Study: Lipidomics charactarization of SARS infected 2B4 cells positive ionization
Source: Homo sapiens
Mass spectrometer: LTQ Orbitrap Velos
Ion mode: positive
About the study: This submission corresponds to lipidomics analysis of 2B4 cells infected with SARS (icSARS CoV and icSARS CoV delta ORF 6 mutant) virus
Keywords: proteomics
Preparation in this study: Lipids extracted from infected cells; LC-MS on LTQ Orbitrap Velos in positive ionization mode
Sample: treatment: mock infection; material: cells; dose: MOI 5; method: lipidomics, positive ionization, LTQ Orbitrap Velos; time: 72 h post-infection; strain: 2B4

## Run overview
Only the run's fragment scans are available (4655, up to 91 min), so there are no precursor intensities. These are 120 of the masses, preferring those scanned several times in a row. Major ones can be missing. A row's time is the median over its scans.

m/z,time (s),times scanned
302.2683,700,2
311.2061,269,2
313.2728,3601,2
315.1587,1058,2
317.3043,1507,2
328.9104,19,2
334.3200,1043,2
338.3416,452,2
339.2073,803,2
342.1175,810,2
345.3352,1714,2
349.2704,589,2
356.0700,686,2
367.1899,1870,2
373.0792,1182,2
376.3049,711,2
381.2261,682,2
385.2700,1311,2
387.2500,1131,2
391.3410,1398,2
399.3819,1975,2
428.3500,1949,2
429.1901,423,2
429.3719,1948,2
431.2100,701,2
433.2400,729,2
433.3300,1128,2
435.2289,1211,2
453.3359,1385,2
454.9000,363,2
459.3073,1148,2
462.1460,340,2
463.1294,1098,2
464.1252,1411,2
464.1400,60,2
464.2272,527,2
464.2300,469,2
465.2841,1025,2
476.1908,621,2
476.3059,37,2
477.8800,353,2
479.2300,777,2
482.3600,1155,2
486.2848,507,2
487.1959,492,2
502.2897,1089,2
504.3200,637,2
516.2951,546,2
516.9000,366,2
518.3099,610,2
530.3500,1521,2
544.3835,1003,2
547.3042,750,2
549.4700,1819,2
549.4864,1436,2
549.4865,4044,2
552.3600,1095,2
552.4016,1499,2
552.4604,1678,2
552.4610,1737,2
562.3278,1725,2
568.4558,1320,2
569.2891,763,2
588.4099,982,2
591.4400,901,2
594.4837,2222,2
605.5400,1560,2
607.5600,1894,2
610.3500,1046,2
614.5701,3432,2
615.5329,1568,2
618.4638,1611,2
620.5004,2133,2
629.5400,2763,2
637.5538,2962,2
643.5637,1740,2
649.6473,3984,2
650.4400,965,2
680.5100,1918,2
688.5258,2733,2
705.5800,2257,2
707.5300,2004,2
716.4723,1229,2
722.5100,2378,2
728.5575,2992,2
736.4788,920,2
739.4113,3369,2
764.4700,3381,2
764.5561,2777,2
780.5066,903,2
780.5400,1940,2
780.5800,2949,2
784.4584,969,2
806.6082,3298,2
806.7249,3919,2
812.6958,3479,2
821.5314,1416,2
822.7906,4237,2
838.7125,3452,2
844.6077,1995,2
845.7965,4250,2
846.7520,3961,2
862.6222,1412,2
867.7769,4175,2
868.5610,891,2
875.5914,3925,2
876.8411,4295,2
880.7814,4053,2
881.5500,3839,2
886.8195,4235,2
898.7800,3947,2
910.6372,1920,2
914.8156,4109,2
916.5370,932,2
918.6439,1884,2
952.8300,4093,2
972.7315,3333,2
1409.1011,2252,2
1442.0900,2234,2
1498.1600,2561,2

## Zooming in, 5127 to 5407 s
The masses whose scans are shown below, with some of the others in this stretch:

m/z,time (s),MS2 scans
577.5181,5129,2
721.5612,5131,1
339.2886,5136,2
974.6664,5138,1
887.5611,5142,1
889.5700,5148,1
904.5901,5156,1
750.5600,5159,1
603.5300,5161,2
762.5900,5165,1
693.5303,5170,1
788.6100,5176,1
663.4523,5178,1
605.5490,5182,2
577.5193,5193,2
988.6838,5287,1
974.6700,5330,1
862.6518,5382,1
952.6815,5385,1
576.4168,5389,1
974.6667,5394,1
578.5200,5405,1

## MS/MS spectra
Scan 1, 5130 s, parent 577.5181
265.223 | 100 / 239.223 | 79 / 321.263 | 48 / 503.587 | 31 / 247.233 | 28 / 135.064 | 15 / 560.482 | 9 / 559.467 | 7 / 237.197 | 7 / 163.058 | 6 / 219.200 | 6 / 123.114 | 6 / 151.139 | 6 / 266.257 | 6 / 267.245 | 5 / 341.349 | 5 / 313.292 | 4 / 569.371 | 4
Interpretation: Ion formula C37H69O4+; adduct and structure open. A better scan would help confirm this. Some main peaks are unassigned, so the spectrum may be mixed.

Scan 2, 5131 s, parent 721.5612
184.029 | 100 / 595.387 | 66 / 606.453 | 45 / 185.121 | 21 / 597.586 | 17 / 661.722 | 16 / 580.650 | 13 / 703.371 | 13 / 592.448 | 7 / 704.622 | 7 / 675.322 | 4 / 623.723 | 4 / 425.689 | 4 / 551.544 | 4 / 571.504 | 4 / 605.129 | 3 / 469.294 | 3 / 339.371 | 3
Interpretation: Tentatively the lipid SM 37:4;O2 (C42H79N2O6P, [M+H-H2O]+). A better scan would help confirm this. Estimated probability 0.66.
Peak assignments:
m/z 184.029 C8H9O3P+•
m/z 592.448 C35H63NO4P+

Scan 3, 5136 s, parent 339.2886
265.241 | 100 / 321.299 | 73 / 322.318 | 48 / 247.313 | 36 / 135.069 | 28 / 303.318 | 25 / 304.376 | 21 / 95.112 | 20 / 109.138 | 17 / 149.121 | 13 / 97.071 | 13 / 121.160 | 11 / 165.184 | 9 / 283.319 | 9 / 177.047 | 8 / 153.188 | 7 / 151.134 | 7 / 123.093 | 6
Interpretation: Ion formula C21H39O3+; adduct and structure open. A better scan would help confirm this. Some main peaks are unassigned, so the spectrum may be mixed.

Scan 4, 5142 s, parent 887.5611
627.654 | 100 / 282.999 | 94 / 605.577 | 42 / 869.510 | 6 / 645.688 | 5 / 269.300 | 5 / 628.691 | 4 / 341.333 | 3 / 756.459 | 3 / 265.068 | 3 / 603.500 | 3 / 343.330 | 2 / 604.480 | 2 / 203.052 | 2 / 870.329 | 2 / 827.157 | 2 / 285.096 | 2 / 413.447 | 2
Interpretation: Tentative composition C47H84O13P+. A better scan would help confirm this. Estimated probability 0.70.
Peak assignments:
m/z 282.999 C11H8O7P+

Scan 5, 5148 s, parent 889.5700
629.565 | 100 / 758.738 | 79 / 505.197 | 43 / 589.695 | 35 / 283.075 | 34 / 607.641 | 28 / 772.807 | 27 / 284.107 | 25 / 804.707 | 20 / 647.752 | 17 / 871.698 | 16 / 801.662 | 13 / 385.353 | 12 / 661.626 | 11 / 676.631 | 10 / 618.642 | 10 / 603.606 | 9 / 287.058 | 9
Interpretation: Tentative composition C47H84O13P+. What was isolated is the M+2 isotope of that ion.

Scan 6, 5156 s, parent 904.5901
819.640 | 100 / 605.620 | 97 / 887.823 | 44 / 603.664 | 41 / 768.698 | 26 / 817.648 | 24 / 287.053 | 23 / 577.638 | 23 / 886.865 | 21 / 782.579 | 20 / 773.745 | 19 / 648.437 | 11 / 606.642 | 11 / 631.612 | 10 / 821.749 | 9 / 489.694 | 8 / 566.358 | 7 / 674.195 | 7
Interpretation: Tentative composition C47H87NO13P+.

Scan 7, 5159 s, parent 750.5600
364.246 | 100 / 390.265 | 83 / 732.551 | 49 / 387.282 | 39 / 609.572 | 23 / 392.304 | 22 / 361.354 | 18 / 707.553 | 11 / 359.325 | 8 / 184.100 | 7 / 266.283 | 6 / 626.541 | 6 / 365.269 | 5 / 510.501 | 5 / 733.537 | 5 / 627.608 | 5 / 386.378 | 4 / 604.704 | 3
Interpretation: Mass differences fit H2O to 732.551, HNCO to 707.553. Formula: undetermined. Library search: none.

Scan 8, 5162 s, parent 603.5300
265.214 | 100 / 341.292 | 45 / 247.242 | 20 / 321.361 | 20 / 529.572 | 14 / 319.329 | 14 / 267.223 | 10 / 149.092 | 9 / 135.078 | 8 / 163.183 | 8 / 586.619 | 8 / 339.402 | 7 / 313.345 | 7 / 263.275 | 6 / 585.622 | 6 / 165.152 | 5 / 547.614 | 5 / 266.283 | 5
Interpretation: Ion formula C39H71O4+; adduct and structure open. A better scan would help confirm this.

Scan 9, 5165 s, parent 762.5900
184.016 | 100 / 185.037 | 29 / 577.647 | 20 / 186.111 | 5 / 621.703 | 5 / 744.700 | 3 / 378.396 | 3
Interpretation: Tentative composition C44H81N3O5P+. This ion alone may not settle the call. Estimated probability 0.57.
Peak assignments:
m/z 184.016 C7H7NO3P+
m/z 185.037 C8H10O3P+

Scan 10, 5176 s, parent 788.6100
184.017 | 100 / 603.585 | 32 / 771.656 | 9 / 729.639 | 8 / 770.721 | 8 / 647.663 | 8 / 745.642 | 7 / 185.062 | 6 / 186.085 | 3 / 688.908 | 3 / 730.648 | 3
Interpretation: Tentative composition C44H87NO8P+. A better scan would help confirm this.

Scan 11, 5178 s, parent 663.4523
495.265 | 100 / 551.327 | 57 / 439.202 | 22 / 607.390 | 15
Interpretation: Likely Tris(2,4-di-tert-butylphenyl)phosphate, CC(C)(C)c1ccc(OP(=O)(Oc2ccc(C(C)(C)C)cc2C(C)(C)C)Oc2ccc(C(C)(C)C)cc2C(C)(C)C)c(C(C)(C)C)c1 or a close isomer (C42H63O4P, [M+H]+). Estimated probability 0.75. Likely class: Organic phosphoric acids and derivatives.
Peak assignments:
m/z 439.202 C26H32O4P+
m/z 495.265 C30H40O4P+
m/z 551.327 C34H48O4P+
m/z 607.390 C38H56O4P+ (loss of C4H8)
Candidates for C42H63O4P [M+H]+, with the chance of each:
Tris(2,4-di-tert-butylphenyl)phosphate, CC(C)(C)c1ccc(OP(=O)(Oc2ccc(C(C)(C)C)cc2C(C)(C)C)Oc2ccc(C(C)(C)C)cc2C(C)(C)C)c(C(C)(C)C)c1: 43%
tris(3,5-ditert-butylphenyl) phosphate, CC(C)(C)c1cc(OP(=O)(Oc2cc(C(C)(C)C)cc(C(C)(C)C)c2)Oc2cc(C(C)(C)C)cc(C(C)(C)C)c2)cc(C(C)(C)C)c1: 4%
not listed: 53%

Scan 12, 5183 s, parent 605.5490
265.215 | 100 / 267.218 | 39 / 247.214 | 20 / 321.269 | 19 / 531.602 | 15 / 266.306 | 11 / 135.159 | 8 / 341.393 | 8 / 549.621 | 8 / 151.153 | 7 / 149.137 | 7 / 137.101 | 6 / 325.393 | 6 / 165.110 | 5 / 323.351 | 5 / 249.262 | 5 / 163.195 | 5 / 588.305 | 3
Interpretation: Tentative composition C39H73O4+.

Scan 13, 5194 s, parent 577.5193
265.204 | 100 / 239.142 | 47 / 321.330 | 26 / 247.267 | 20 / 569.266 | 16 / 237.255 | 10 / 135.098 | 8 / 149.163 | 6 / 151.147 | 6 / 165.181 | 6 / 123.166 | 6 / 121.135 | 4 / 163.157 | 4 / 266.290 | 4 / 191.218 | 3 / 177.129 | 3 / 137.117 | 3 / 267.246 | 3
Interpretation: Ion formula C37H69O4+; adduct and structure open. A better scan would help confirm this.

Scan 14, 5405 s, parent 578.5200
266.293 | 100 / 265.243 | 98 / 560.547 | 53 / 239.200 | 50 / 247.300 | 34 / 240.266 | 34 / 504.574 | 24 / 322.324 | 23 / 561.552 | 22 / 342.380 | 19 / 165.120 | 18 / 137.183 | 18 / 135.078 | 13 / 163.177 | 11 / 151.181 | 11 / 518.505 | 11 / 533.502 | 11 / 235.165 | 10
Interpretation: Mass differences fit CH3NO to 533.502. Formula: undetermined. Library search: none.

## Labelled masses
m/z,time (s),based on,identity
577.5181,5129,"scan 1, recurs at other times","probably C37H69O4+ (the spectrum may be mixed) (perhaps background, or a peak's tail)"
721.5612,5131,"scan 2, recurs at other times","tentatively SM 37:4;O2, C42H79N2O6P [M+H-H2O]+ (perhaps background, or a peak's tail)"
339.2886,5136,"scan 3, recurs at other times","probably C21H39O3+ (the spectrum may be mixed) (perhaps background, or a peak's tail)"
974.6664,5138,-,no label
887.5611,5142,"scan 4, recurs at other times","tentatively C47H84O13P+ (perhaps background, or a peak's tail)"
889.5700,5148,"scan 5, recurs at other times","perhaps an isotope peak of C47H84O13P+ (perhaps background, or a peak's tail)"
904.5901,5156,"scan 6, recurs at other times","tentatively C47H87NO13P+ (perhaps background, or a peak's tail)"
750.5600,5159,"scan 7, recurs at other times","no label (perhaps background, or a peak's tail)"
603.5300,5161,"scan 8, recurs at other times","probably C39H71O4+ (perhaps background, or a peak's tail)"
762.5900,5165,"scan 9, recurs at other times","tentatively C44H81N3O5P+ (perhaps background, or a peak's tail)"
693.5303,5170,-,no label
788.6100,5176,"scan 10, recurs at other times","tentatively C44H87NO8P+ (perhaps background, or a peak's tail)"
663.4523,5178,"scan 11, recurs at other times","likely Tris(2,4-di-tert-butylphenyl)phosphate or an isomer, C42H63O4P [M+H]+, usually a lab contaminant (perhaps background, or a peak's tail)"
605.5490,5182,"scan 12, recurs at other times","tentatively C39H73O4+ (perhaps background, or a peak's tail)"
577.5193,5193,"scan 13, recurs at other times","probably C37H69O4+ (perhaps background, or a peak's tail)"
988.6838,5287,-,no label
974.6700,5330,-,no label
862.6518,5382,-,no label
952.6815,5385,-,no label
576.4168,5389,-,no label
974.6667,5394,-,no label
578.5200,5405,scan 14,no label